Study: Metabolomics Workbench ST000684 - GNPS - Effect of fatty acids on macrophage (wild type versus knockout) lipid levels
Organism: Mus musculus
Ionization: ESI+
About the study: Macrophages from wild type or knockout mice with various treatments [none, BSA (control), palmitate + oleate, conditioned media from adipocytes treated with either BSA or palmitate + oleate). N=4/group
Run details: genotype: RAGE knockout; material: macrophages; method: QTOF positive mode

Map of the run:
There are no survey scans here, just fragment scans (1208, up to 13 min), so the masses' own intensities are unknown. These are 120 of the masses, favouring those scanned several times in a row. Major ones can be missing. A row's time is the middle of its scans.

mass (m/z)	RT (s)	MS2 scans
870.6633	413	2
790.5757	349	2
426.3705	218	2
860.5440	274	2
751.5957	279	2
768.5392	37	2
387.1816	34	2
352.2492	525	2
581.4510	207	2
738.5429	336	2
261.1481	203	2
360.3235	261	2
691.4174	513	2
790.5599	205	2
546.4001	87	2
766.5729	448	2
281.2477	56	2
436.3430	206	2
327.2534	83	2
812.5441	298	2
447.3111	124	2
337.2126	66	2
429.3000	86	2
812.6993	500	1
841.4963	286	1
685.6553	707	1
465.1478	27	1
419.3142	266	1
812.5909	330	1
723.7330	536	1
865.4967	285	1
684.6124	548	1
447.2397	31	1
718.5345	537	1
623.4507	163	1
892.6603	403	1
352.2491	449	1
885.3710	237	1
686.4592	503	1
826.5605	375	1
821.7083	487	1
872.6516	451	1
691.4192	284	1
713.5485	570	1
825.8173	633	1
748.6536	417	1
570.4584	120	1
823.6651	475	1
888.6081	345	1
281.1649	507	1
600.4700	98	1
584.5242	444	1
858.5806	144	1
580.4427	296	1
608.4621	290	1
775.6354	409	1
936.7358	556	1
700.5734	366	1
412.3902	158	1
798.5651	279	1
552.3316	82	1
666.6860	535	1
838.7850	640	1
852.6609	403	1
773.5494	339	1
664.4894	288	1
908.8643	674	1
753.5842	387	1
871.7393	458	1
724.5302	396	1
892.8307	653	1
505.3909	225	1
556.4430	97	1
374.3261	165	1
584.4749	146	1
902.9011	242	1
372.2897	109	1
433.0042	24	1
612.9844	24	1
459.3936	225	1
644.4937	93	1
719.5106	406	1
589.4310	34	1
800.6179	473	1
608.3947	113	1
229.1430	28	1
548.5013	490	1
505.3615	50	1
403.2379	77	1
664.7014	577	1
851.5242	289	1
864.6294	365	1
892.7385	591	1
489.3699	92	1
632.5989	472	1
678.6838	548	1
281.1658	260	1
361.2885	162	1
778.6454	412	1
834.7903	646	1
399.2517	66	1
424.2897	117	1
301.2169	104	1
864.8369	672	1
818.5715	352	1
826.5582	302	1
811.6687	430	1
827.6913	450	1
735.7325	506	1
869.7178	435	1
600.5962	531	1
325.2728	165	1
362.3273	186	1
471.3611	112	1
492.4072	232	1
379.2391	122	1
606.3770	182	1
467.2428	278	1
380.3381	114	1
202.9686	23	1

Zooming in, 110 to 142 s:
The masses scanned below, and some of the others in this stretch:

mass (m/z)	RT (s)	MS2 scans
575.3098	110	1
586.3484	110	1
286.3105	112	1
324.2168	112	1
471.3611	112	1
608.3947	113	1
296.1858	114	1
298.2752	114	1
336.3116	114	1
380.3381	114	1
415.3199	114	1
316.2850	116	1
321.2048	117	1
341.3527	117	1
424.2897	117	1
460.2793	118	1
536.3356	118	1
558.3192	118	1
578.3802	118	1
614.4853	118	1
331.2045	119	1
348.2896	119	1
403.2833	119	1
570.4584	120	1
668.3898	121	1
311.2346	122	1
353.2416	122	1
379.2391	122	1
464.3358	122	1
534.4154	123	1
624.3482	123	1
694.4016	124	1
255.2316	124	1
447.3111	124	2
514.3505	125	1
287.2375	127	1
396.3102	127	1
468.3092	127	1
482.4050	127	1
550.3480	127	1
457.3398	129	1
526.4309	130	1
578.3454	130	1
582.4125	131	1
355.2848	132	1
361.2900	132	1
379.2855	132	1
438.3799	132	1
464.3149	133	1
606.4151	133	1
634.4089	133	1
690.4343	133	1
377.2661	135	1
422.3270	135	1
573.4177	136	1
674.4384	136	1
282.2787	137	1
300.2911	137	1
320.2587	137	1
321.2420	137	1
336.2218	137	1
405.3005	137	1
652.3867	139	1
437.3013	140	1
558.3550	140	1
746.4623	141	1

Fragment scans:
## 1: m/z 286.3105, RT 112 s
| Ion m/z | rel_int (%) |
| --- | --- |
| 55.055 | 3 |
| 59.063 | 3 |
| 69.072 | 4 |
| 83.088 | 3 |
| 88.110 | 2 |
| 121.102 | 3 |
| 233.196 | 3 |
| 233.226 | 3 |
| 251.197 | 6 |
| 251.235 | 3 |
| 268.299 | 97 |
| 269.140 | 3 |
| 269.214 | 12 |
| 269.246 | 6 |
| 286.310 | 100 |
Ion C18H40NO+, likely [M+H]+ of C18H39NO; structure open.
Peak formulas, by exact mass:
  286.310: C18H40NO+ precursor
  268.299: C18H38N+ loss of H2O

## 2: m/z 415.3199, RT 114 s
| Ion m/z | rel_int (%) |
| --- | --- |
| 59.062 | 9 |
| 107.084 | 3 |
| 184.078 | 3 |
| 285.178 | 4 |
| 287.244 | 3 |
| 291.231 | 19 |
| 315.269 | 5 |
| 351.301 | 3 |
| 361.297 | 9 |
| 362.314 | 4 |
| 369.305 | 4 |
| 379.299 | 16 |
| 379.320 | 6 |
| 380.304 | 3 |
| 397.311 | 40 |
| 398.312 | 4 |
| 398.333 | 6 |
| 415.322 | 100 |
The ion is C27H43O3+.
Peak formulas, by exact mass:
  415.322: C27H43O3+ precursor
  397.311: C27H41O2+ loss of H2O
  379.299: C27H39O+ loss of 2 H2O
  315.269: C22H35O+
  291.231: C19H31O2+

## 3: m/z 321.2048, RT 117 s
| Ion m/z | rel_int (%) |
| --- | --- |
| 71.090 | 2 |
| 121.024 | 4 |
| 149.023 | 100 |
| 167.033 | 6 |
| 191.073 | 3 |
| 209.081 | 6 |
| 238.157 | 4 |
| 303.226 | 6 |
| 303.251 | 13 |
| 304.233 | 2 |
Ranked ion formulas (unconfirmed): C19H29O4+ 0.45. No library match.

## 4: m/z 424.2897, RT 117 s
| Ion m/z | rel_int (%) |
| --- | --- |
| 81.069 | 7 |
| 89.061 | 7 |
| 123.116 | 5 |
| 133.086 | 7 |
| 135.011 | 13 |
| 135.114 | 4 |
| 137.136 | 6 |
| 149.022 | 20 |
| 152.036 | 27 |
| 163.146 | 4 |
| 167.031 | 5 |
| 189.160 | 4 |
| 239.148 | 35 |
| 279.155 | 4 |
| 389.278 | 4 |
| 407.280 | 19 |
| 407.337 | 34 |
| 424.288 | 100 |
Small ions: 133.086 C6H13O3+, 89.061 C4H9O2+. Possible markers: 133.086 (polyethylene glycol unit), 89.061 (polyethylene glycol unit). No confident formula. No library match.

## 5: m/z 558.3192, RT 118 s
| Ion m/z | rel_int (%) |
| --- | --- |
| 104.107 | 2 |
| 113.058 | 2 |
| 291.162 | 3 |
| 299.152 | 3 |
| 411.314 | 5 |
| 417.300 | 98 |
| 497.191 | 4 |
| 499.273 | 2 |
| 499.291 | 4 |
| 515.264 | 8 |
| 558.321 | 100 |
The ion is C28H49NO8P+. Likely class: Glycerophospholipids.
Peak formulas, by exact mass:
  558.321: C28H49NO8P+ precursor
  417.300: C26H41O4+

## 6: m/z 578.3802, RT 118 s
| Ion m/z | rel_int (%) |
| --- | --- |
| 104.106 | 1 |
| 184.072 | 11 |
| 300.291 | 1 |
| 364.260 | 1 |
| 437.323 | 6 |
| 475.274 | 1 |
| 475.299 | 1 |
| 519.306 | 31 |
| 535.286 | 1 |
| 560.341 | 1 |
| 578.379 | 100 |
Tentatively the lipid PC 21:1 (C29H56NO8P, [M+H]+).
Peak formulas, by exact mass:
  578.379: C29H57NO8P+ precursor
  519.306: C26H48O8P+ loss of C3H9N
  437.323: C26H45O5+
  364.260: C18H39NO4P+
  184.072: C5H15NO4P+

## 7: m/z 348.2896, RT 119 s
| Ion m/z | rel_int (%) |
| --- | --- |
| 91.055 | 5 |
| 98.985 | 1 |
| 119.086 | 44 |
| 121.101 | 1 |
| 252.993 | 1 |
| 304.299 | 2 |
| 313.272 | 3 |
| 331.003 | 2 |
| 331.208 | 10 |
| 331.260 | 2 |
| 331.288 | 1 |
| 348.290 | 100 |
The ion is C22H38NO2+.
Peak formulas, by exact mass:
  348.290: C22H38NO2+ precursor
  119.086: C9H11+
  91.055: C7H7+

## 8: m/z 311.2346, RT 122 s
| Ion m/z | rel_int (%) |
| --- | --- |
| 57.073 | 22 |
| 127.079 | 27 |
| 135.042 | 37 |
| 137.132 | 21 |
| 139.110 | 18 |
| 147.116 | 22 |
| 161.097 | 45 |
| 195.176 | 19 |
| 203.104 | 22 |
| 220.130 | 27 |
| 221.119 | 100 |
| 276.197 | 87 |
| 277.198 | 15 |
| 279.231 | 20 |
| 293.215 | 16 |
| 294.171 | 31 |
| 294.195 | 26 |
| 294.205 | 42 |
The ion is C20H32NaO+. This ion alone may not settle the call.

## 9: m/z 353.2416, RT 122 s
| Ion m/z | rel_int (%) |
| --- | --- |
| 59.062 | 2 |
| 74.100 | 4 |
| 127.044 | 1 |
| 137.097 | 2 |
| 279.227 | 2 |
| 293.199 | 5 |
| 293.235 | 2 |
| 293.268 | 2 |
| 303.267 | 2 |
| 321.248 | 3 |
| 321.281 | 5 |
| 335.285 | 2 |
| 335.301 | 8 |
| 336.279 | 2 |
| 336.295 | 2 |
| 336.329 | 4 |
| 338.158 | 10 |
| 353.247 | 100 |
Small ions: 137.097 C9H13O+. No confident formula. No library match.

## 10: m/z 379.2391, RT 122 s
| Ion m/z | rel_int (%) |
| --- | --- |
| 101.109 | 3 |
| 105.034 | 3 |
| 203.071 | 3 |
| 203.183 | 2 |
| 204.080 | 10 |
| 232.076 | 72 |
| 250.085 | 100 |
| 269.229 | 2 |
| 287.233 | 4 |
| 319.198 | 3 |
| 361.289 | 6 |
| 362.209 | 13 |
Best structure, with high confidence: Octocrylene, CCCCC(CC)COC(=O)C(C#N)=C(c1ccccc1)c1ccccc1 (C24H27NO2, [M+NH4]+). Likely class: Benzene and substituted derivatives.
Chance of each structure for C24H27NO2 [M+NH4]+:
  Octocrylene, CCCCC(CC)COC(=O)C(C#N)=C(c1ccccc1)c1ccccc1: 93%
  something else: 7%
Peak formulas, by exact mass:
  362.209: C24H28NO2+ loss of NH3
  250.085: C16H12NO2+ (piece *OC(=O)C(C#N)=C(c1ccccc1)c1ccccc1)
  204.080: C15H10N+ (piece *C(C#N)=C(c1ccccc1)c1ccccc1)

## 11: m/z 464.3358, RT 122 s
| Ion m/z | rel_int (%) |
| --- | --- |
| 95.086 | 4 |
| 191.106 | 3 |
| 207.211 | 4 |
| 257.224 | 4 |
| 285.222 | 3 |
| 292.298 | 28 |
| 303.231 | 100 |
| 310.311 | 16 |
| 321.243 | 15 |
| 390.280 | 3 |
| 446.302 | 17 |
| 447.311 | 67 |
Ion formula probably C27H46NO5+.
Peak formulas, by exact mass:
  447.311: C27H43O5+ loss of NH3
  321.243: C20H33O3+
  310.311: C20H40NO+
  303.231: C20H31O2+
  292.298: C20H38N+
  95.086: C7H11+

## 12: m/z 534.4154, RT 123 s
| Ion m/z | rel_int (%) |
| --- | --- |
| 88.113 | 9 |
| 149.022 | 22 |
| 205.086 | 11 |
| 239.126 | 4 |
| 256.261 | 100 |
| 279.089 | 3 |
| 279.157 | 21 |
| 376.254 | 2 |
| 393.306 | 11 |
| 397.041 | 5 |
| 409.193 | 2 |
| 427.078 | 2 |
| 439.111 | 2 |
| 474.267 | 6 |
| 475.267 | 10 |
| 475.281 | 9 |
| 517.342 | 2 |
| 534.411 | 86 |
Ranked ion formulas (unconfirmed): C32H56NO5+ 0.53. Assuming C32H56NO5+: peaks explained: 279.157 C16H23O4+, 256.261 C16H34NO+, 239.126 C13H19O4+, 205.086 C12H13O3+, 149.022 C8H5O3+. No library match.

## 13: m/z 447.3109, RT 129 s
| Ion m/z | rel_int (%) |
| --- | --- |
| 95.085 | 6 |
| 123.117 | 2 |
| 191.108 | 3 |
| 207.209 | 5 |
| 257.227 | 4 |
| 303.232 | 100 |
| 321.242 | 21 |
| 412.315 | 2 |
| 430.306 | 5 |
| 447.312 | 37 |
Tentatively CC(C)CCCC(C)C1CCC2C(=CC(=O)OC3(C)CCC(O)CC3=O)C(=O)CCC21C (C27H42O5, [M+H]+).
Chance of each structure for C27H42O5 [M+H]+:
  CC(C)CCCC(C)C1CCC2C(=CC(=O)OC3(C)CCC(O)CC3=O)C(=O)CCC21C: 68%
  something else: 32%
Peak formulas, by exact mass:
  447.312: C27H43O5+ precursor
  321.242: C20H33O3+
  303.232: C20H31O2+
  95.085: C7H11+

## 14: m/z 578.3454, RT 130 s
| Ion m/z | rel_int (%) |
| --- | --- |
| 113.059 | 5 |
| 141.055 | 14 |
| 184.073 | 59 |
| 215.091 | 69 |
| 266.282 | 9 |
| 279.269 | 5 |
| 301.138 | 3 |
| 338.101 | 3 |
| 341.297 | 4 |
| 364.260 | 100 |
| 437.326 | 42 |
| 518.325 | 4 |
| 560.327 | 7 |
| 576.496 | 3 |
Losses from the precursor: C2H8NO4P to 437.326. Ranked ion formulas (unconfirmed): C28H53NO9P+ 0.46. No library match.

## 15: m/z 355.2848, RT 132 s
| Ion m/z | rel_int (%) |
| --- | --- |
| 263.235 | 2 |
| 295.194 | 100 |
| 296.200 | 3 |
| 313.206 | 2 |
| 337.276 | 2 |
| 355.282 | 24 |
Ion formula probably C21H39O4+. A better scan would help confirm this. Some main peaks are unassigned, so the spectrum may be mixed.

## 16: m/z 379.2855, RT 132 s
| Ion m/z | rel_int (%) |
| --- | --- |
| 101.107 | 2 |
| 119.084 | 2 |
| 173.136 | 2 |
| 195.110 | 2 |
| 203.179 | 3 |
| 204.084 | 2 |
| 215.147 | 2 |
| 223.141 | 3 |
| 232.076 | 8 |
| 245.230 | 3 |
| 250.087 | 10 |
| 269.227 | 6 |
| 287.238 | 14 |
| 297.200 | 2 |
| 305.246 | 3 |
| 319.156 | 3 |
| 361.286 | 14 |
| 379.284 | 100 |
Ion formula probably C23H39O4+.

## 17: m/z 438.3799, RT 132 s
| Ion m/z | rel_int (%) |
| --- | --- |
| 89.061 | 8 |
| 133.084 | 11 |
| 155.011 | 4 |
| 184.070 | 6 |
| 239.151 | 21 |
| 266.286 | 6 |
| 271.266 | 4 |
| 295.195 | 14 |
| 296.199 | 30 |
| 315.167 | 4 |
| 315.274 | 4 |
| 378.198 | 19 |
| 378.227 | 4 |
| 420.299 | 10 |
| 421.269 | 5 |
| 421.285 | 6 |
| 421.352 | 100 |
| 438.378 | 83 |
Ion C23H52NO6+, likely [M+NH4]+ of C23H48O6; structure open. Likely class: Organooxygen compounds.
Peak formulas, by exact mass:
  438.378: C23H52NO6+ precursor
  421.352: C23H49O6+ loss of NH3
  239.151: C10H23O6+

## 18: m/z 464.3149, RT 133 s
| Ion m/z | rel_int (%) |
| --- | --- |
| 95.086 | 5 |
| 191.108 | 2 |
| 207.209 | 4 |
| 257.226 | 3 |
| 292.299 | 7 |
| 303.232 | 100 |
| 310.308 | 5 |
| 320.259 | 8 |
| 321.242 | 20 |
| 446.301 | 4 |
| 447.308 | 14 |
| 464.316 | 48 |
Tentatively the lipid LPE O-18:2 (C23H46NO6P, [M+H]+).
Peak formulas, by exact mass:
  464.316: C23H47NO6P+ precursor
  321.242: C20H33O3+
  320.259: C20H34NO2+
  310.308: C20H40NO+
  303.232: C20H31O2+
  292.299: C20H38N+
  95.086: C7H11+

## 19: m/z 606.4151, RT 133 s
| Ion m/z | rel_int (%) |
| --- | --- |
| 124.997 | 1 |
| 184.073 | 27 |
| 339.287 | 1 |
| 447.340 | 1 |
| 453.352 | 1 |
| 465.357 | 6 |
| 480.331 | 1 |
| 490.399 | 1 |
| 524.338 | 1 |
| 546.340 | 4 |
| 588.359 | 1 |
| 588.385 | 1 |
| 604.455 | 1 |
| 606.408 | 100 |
[M+H]+ of PC 23:1, C31H60NO8P.
Peak formulas, by exact mass:
  606.408: C31H61NO8P+ precursor
  465.357: C28H49O5+
  184.073: C5H15NO4P+

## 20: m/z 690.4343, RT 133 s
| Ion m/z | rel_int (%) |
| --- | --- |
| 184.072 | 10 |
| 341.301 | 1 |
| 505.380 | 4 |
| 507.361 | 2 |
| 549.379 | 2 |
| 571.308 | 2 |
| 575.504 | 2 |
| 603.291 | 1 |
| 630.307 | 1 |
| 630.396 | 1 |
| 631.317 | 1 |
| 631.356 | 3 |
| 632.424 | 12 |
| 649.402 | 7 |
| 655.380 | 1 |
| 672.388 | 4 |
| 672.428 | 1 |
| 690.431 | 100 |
Ranked ion formulas (unconfirmed): C37H60N3O9+ 0.15. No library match.

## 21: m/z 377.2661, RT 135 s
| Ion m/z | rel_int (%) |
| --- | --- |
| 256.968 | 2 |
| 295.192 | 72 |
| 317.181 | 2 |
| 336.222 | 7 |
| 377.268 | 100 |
Ion formula probably C21H38NaO4+. This ion alone may not settle the call.

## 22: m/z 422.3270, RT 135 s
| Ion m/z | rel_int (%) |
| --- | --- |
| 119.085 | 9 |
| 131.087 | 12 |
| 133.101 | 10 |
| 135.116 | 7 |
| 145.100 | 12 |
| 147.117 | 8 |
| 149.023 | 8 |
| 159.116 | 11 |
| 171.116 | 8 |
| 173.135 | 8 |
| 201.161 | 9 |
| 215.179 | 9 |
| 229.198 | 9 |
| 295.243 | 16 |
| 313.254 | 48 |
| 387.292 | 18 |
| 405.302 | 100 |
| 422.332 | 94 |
Losses from the precursor: NH3 to 405.302. Small ions: 147.117 C11H15+, 133.101 C10H13+. No confident formula. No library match.

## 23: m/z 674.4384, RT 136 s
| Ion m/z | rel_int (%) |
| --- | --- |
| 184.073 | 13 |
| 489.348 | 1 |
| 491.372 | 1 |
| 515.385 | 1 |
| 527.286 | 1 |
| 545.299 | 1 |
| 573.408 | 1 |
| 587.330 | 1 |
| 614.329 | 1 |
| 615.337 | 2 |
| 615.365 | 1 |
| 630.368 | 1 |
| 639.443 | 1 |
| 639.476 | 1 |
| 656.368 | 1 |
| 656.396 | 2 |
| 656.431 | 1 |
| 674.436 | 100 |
Ion formula probably C35H65NO9P+. Likely class: Glycerophospholipids.
Peak formulas, by exact mass:
  674.436: C35H65NO9P+ precursor
  656.431: C35H63NO8P+ loss of H2O
  615.365: C32H56O9P+ loss of C3H9N
  587.330: C30H52O9P+ loss of C5H13N
  515.385: C29H56O5P+
  491.372: C30H51O5+
  184.073: C5H15NO4P+

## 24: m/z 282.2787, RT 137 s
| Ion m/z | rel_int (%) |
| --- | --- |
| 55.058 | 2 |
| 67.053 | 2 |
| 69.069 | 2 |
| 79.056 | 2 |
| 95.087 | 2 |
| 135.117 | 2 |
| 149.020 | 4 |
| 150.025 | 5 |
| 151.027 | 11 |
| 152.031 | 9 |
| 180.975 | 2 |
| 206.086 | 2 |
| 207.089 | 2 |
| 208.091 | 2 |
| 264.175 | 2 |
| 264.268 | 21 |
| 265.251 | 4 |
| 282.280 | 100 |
Ion C18H36NO+, likely [M+H]+ of C18H35NO; structure open.

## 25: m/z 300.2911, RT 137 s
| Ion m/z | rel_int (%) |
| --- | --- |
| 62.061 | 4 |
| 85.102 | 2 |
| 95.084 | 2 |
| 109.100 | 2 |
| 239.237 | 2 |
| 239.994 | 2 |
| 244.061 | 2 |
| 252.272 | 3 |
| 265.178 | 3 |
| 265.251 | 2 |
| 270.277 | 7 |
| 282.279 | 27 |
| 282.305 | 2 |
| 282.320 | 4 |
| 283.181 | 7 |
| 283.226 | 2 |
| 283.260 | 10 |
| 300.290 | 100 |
Tentatively Palmitoylethanolamide, CCCCCCCCCCCCCCCC(=O)NCCO or a related isomer (C18H37NO2, [M+H]+).
Peak formulas, by exact mass:
  300.290: C18H38NO2+ precursor
  282.279: C18H36NO+ loss of H2O
  270.277: C17H36NO+ loss of CH2O
  265.251: C18H33O+ loss of H2O + NH3
  239.237: C16H31O+ loss of C2H7NO
  95.084: C7H11+
  85.102: C6H13+

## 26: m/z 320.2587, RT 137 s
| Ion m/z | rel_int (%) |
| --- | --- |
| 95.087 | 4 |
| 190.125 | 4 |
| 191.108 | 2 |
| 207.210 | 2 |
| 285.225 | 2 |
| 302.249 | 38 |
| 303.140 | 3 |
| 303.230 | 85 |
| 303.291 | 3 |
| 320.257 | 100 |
The ion is C20H34NO2+.
Peak formulas, by exact mass:
  320.257: C20H34NO2+ precursor
  303.230: C20H31O2+ loss of NH3
  302.249: C20H32NO+ loss of H2O
  95.087: C7H11+

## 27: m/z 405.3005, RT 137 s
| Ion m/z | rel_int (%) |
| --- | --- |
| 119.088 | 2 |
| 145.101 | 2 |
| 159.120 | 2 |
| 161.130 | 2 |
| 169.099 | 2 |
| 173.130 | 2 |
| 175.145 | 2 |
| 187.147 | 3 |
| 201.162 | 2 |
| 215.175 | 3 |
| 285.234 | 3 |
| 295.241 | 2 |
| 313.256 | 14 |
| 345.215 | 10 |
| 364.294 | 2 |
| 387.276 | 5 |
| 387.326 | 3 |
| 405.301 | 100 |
Ion formula probably C25H41O4+. This ion alone may not settle the call.

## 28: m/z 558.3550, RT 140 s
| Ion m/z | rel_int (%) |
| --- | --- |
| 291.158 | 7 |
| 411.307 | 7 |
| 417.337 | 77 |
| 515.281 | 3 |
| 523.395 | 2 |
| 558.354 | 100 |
lysophosphatidylethanolamine; LPE 24:4; C29H52NO7P; [M+H]+.
Peak formulas, by exact mass:
  558.354: C29H53NO7P+ precursor
  417.337: C27H45O3+
  291.158: C17H23O4+

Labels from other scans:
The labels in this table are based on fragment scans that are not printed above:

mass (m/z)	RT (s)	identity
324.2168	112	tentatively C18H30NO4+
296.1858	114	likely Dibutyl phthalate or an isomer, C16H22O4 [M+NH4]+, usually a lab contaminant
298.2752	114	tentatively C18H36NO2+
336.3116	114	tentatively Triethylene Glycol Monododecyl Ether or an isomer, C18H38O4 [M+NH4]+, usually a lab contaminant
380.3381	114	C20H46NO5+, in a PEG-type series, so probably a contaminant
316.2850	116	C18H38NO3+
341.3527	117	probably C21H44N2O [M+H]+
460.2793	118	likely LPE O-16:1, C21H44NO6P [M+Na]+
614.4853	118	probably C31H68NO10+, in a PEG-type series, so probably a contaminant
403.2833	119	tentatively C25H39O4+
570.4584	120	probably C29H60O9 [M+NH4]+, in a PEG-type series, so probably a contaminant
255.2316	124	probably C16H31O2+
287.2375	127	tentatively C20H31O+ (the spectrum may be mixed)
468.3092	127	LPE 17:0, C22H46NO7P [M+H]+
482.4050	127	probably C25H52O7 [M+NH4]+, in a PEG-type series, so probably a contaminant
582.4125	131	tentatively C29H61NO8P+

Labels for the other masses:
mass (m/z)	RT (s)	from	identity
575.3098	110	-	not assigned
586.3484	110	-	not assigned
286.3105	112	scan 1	probably C18H39NO [M+H]+
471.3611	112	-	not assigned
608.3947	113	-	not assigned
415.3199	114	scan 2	C27H43O3+
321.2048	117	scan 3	not assigned
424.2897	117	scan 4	not assigned
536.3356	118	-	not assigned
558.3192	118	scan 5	C28H49NO8P+
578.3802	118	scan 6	tentatively PC 21:1, C29H56NO8P [M+H]+
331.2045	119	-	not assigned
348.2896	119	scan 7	C22H38NO2+
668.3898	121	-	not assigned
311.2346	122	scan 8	probably C20H32NaO+
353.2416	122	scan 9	not assigned
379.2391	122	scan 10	Octocrylene, C24H27NO2 [M+NH4]+, usually a lab contaminant
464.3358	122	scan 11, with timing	probably [M+NH4]+ of the molecule that gives 447.3111 (C27H42O5)
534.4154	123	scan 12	not assigned
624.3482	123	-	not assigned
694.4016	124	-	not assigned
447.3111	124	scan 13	tentatively CC(C)CCCC(C)C1CCC2C(=CC(=O)OC3(C)CCC(O)CC3=O)C(=O)CCC21C, C27H42O5 [M+H]+
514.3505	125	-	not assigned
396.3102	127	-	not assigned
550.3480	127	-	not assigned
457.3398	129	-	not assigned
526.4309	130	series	probably an ethoxylated polymer, one of a series with steps of C2H4O
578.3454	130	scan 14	not assigned
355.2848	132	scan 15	tentatively C21H39O4+ (the spectrum may be mixed)
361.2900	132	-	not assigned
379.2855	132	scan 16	tentatively C23H39O4+
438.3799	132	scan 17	probably C23H48O6 [M+NH4]+, in a PEG-type series, so probably a contaminant
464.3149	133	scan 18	tentatively LPE O-18:2, C23H46NO6P [M+H]+
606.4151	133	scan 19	PC 23:1, C31H60NO8P [M+H]+
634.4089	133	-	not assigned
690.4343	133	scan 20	not assigned
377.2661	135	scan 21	tentatively C21H38NaO4+
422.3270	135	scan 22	not assigned
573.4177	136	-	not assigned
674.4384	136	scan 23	tentatively C35H65NO9P+
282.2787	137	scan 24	probably C18H35NO [M+H]+
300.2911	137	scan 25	tentatively Palmitoylethanolamide or an isomer, C18H37NO2 [M+H]+
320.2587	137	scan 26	C20H34NO2+
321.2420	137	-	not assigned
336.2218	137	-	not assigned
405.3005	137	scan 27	tentatively C25H41O4+
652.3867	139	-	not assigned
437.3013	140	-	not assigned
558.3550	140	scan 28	LPE 24:4, C29H52NO7P [M+H]+
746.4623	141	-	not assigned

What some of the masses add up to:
- At 124 s, 2 masses probably come from one molecule, tentatively CC(C)CCCC(C)C1CCC2C(=CC(=O)OC3(C)CCC(O)CC3=O)C(=O)CCC21C (C27H42O5): 447.3111 [M+H]+ and 464.3358 [M+NH4]+.